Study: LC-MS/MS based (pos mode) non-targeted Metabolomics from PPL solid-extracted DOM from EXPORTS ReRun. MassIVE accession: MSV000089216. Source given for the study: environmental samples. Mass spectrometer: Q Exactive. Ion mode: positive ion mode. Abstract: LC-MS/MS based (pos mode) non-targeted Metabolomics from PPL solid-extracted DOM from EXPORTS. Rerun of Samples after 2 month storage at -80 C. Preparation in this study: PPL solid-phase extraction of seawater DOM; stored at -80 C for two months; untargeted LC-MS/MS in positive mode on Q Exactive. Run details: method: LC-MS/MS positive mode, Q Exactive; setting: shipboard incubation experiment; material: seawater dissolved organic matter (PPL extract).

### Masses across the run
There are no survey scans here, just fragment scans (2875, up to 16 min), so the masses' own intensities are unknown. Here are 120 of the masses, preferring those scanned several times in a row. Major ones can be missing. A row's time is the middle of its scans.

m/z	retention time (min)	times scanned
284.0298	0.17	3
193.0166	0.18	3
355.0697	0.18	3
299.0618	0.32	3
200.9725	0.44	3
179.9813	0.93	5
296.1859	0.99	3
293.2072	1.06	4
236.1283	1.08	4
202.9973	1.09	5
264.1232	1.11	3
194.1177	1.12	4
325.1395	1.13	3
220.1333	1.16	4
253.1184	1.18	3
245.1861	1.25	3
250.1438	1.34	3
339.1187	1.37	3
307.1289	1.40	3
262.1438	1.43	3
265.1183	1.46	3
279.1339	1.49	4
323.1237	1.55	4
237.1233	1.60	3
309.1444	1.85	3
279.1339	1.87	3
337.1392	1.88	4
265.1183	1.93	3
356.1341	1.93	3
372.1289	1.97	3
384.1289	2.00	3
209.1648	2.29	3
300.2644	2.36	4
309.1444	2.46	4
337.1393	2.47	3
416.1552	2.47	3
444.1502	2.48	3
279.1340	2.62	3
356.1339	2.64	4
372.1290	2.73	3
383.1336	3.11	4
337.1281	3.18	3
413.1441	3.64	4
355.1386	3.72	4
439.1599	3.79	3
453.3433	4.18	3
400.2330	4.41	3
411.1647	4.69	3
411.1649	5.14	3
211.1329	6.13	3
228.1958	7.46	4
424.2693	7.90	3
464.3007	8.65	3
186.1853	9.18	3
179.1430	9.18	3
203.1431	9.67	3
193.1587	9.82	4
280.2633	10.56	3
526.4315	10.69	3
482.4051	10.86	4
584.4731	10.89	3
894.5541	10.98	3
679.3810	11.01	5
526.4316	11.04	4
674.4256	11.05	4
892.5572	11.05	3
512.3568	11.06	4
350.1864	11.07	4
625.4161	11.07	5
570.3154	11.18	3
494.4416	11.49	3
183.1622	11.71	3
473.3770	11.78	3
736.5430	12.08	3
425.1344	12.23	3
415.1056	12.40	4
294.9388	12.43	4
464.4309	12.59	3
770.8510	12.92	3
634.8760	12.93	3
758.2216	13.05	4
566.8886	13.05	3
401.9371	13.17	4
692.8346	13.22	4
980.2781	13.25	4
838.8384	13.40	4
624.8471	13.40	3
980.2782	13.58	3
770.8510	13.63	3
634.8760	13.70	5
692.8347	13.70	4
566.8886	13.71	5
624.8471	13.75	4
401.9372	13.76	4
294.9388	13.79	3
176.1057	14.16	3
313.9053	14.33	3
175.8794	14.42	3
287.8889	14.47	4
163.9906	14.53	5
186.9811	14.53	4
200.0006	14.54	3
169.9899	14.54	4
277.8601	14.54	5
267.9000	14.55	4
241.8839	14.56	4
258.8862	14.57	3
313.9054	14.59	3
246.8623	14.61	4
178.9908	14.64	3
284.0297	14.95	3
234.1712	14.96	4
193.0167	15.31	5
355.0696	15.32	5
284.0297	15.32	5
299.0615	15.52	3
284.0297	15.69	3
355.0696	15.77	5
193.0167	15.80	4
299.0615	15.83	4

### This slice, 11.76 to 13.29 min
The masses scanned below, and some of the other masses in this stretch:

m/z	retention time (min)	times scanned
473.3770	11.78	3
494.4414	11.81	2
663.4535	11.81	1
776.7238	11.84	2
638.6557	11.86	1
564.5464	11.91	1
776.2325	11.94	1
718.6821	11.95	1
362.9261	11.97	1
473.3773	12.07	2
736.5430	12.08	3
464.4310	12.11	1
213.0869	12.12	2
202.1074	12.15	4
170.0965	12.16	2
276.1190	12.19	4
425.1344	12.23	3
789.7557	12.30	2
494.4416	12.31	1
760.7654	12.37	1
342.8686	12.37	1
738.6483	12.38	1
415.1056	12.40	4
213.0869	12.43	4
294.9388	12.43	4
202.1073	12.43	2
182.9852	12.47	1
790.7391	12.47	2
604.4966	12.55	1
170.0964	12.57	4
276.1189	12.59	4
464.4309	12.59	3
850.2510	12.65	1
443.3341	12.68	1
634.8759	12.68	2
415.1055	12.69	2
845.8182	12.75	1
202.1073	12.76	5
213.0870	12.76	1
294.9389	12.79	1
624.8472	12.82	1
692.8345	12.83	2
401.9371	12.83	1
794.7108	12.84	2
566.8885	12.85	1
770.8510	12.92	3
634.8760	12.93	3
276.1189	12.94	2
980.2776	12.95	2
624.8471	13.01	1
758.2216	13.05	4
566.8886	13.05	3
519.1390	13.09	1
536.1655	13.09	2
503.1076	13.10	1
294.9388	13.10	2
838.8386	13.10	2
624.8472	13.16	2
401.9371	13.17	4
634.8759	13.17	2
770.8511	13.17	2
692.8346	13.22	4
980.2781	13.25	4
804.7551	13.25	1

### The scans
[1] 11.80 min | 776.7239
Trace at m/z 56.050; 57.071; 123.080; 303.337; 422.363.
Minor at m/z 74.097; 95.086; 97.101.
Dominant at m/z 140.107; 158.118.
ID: Fragments with one fitting formula: 158.118 C8H16NO2+, 140.107 C8H14NO+, 97.101 C7H13+, 95.086 C7H11+, 74.097 C4H12N+.

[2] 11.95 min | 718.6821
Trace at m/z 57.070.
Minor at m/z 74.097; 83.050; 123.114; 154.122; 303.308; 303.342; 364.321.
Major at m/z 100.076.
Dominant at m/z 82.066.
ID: Ranked ion formulas (unconfirmed): C45H88N3O3+ 0.43. Fragments with one fitting formula: 100.076 C5H10NO+, 83.050 C5H7O+, 82.066 C5H8N+.

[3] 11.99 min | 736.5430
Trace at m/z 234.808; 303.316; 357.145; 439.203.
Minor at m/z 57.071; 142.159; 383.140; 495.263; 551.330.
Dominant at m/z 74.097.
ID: Fragments with one fitting formula: 142.159 C9H20N+, 74.097 C4H12N+.

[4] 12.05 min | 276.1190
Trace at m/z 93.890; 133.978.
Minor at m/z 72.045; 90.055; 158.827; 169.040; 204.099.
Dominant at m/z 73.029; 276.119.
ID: Composition C10H18N3O6+; not identified further.
Peak assignments:
276.119: C10H18N3O6+ precursor
204.099: C7H14N3O4+
90.055: C3H8NO2+
73.029: C3H5O2+
72.045: C3H6NO+

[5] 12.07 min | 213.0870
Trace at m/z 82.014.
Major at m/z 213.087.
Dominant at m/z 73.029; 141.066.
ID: Ion C9H13N2O4+, likely [M+H]+ of C9H12N2O4; structure open.
Peak assignments:
213.087: C9H13N2O4+ precursor
141.066: C6H9N2O2+
73.029: C3H5O2+

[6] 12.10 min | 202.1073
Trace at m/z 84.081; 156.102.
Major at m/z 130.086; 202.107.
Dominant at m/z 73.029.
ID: Composition C9H16NO4+; not identified further.
Peak assignments:
202.107: C9H16NO4+ precursor
130.086: C6H12NO2+
73.029: C3H5O2+

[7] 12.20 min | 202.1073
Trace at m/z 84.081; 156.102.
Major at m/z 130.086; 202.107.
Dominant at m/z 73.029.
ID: Composition C9H16NO4+; not identified further.
Peak assignments:
202.107: C9H16NO4+ precursor
130.086: C6H12NO2+
73.029: C3H5O2+

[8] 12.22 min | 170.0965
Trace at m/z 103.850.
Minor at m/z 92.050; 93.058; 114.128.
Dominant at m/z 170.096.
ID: Composition C12H12N+; not identified further.
Peak assignments:
170.096: C12H12N+ precursor
93.058: C6H7N+•
92.050: C6H6N+

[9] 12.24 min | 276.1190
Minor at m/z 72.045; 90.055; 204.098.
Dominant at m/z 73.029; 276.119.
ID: Composition C10H18N3O6+; not identified further.
Peak assignments:
276.119: C10H18N3O6+ precursor
204.098: C7H14N3O4+
90.055: C3H8NO2+
73.029: C3H5O2+
72.045: C3H6NO+

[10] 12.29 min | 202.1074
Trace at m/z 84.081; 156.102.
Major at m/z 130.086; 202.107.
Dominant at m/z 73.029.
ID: Composition C9H16NO4+; not identified further.
Peak assignments:
202.107: C9H16NO4+ precursor
130.086: C6H12NO2+
73.029: C3H5O2+

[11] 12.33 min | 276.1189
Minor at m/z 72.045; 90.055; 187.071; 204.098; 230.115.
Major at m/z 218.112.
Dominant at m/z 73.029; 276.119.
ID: Composition C10H18N3O6+; not identified further.
Peak assignments:
276.119: C10H18N3O6+ precursor
230.115: C9H16N3O4+
204.098: C7H14N3O4+
187.071: C7H11N2O4+
90.055: C3H8NO2+
73.029: C3H5O2+
72.045: C3H6NO+

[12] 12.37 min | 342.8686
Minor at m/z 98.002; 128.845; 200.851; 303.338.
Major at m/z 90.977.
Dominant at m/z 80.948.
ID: Likely inorganic or metal-containing ion.

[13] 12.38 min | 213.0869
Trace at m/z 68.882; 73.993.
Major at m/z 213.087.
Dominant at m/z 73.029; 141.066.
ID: Composition C9H13N2O4+; not identified further.
Peak assignments:
213.087: C9H13N2O4+ precursor
141.066: C6H9N2O2+
73.029: C3H5O2+

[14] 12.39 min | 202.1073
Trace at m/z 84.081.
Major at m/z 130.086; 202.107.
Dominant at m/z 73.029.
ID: Composition C9H16NO4+; not identified further.
Peak assignments:
202.107: C9H16NO4+ precursor
130.086: C6H12NO2+
73.029: C3H5O2+

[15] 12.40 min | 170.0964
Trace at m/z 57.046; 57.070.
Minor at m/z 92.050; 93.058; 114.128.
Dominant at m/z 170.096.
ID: Composition C12H12N+; not identified further.
Peak assignments:
170.096: C12H12N+ precursor
93.058: C6H7N+•
92.050: C6H6N+

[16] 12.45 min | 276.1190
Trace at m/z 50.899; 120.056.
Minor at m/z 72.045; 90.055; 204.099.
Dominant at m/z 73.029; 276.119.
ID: Composition C10H18N3O6+; not identified further.
Peak assignments:
276.119: C10H18N3O6+ precursor
204.099: C7H14N3O4+
120.056: C6H6N3+
90.055: C3H8NO2+
73.029: C3H5O2+
72.045: C3H6NO+

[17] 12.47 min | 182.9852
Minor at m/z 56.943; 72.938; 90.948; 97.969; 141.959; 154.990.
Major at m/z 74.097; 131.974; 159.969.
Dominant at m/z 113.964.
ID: Likely inorganic or metal-containing ion.

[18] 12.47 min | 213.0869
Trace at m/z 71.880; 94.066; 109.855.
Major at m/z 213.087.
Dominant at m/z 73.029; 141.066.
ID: Composition C9H13N2O4+; not identified further.
Peak assignments:
213.087: C9H13N2O4+ precursor
141.066: C6H9N2O2+
94.066: C6H8N+
73.029: C3H5O2+

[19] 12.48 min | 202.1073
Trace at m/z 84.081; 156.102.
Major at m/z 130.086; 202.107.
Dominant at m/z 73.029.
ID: Composition C9H16NO4+; not identified further.
Peak assignments:
202.107: C9H16NO4+ precursor
130.086: C6H12NO2+
73.029: C3H5O2+

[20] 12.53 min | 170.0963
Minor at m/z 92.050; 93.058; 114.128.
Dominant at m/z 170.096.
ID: Composition C12H12N+; not identified further.
Peak assignments:
170.096: C12H12N+ precursor
93.058: C6H7N+•
92.050: C6H6N+

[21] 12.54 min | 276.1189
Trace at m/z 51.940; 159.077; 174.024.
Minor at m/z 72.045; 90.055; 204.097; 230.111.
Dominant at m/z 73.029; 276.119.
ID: Composition C10H18N3O6+; not identified further.
Peak assignments:
276.119: C10H18N3O6+ precursor
159.077: C6H11N2O3+
90.055: C3H8NO2+
73.029: C3H5O2+
72.045: C3H6NO+

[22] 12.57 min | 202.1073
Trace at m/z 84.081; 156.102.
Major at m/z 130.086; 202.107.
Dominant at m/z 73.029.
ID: Composition C9H16NO4+; not identified further.
Peak assignments:
202.107: C9H16NO4+ precursor
130.086: C6H12NO2+
73.029: C3H5O2+

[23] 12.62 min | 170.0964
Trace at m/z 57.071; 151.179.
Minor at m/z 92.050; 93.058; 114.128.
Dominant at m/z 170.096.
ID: Composition C12H12N+; not identified further.
Peak assignments:
170.096: C12H12N+ precursor
93.058: C6H7N+•
92.050: C6H6N+

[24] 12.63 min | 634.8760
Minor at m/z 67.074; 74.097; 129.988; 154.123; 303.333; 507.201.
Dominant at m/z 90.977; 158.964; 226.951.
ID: Likely salt cluster ion.

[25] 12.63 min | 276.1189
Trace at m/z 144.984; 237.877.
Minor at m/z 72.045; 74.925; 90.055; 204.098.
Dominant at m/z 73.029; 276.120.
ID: Composition C10H18N3O6+; not identified further.
Peak assignments:
276.120: C10H18N3O6+ precursor
204.098: C7H14N3O4+
90.055: C3H8NO2+
73.029: C3H5O2+
72.045: C3H6NO+

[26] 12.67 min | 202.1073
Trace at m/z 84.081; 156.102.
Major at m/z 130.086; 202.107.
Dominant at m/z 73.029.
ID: Composition C9H16NO4+; not identified further.
Peak assignments:
202.107: C9H16NO4+ precursor
130.086: C6H12NO2+
73.029: C3H5O2+

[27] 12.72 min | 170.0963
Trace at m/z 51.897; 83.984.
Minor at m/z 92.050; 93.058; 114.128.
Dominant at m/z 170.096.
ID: Composition C12H12N+; not identified further.
Peak assignments:
170.096: C12H12N+ precursor
93.058: C6H7N+•
92.050: C6H6N+

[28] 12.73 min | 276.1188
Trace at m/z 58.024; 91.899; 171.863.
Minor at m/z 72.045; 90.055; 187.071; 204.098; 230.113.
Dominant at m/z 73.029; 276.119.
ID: Composition C10H18N3O6+; not identified further.
Peak assignments:
276.119: C10H18N3O6+ precursor
230.113: C9H16N3O4+
204.098: C7H14N3O4+
187.071: C7H11N2O4+
90.055: C3H8NO2+
73.029: C3H5O2+
72.045: C3H6NO+

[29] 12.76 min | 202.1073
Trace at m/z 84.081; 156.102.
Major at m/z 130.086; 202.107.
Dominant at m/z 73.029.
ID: Composition C9H16NO4+; not identified further.
Peak assignments:
202.107: C9H16NO4+ precursor
130.086: C6H12NO2+
73.029: C3H5O2+

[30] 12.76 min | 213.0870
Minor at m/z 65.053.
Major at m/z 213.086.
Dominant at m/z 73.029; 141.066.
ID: Ion C9H13N2O4+, likely [M+H]+ of C9H12N2O4; structure open.
Peak assignments:
213.086: C9H13N2O4+ precursor
141.066: C6H9N2O2+
73.029: C3H5O2+

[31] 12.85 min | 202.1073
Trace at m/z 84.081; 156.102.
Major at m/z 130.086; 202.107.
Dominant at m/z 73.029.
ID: Composition C9H16NO4+; not identified further. Likely class: Carboxylic acids and derivatives.
Peak assignments:
202.107: C9H16NO4+ precursor
130.086: C6H12NO2+
73.029: C3H5O2+

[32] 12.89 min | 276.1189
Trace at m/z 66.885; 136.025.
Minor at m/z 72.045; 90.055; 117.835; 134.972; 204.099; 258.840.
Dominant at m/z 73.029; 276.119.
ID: Composition C10H18N3O6+; not identified further.
Peak assignments:
276.119: C10H18N3O6+ precursor
204.099: C7H14N3O4+
136.025: C3H6NO5+
90.055: C3H8NO2+
73.029: C3H5O2+
72.045: C3H6NO+

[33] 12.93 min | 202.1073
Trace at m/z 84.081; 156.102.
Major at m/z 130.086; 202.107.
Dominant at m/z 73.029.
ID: Composition C9H16NO4+; not identified further.
Peak assignments:
202.107: C9H16NO4+ precursor
130.086: C6H12NO2+
73.029: C3H5O2+

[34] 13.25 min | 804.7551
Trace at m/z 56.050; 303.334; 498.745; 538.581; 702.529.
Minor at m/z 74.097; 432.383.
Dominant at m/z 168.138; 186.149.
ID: Fragments with one fitting formula: 168.138 C10H18NO+, 74.097 C4H12N+.

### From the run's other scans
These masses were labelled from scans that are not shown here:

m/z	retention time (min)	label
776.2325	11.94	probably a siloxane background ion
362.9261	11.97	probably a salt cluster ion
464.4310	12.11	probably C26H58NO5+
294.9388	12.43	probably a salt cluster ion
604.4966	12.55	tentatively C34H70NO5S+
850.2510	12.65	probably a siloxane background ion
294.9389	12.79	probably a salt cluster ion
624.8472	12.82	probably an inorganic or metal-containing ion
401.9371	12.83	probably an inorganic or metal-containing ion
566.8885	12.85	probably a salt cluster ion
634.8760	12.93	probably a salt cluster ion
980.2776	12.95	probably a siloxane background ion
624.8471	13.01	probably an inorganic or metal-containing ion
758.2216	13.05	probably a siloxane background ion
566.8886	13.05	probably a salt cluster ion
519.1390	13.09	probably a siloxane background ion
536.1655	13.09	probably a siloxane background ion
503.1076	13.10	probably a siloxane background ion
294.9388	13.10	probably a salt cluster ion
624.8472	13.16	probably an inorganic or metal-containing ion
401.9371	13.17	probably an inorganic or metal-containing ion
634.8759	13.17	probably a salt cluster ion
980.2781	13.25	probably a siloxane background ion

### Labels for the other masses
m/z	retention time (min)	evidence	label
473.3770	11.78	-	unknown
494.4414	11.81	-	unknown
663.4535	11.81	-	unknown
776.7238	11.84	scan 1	unknown
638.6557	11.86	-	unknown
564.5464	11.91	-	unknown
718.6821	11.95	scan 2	unknown
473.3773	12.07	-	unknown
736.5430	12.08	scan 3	unknown
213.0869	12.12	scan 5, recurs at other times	probably C9H12N2O4 [M+H]+ (perhaps background, or a peak's tail)
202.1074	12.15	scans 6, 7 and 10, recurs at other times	C9H16NO4+ (perhaps background, or a peak's tail)
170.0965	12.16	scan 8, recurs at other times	C12H12N+ (perhaps background, or a peak's tail)
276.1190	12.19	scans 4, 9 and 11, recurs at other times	C10H18N3O6+ (perhaps background, or a peak's tail)
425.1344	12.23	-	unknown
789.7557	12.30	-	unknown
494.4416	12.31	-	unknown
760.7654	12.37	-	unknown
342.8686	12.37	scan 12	probably an inorganic or metal-containing ion
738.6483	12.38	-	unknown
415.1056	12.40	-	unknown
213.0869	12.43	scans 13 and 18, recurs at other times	C9H13N2O4+ (perhaps background, or a peak's tail)
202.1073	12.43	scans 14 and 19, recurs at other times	C9H16NO4+ (perhaps background, or a peak's tail)
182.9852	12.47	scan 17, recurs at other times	probably an inorganic or metal-containing ion (perhaps background, or a peak's tail)
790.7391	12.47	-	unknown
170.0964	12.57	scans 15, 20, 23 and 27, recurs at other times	C12H12N+ (perhaps background, or a peak's tail)
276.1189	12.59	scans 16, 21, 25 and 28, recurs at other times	C10H18N3O6+ (perhaps background, or a peak's tail)
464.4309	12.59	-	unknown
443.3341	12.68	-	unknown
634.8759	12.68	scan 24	probably a salt cluster ion
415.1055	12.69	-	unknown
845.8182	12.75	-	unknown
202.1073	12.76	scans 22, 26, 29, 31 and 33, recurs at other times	C9H16NO4+ (perhaps background, or a peak's tail)
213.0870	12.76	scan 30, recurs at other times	probably C9H12N2O4 [M+H]+ (perhaps background, or a peak's tail)
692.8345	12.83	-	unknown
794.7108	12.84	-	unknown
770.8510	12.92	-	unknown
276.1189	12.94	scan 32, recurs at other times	C10H18N3O6+ (perhaps background, or a peak's tail)
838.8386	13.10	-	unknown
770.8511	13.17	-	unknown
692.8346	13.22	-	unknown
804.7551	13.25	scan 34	unknown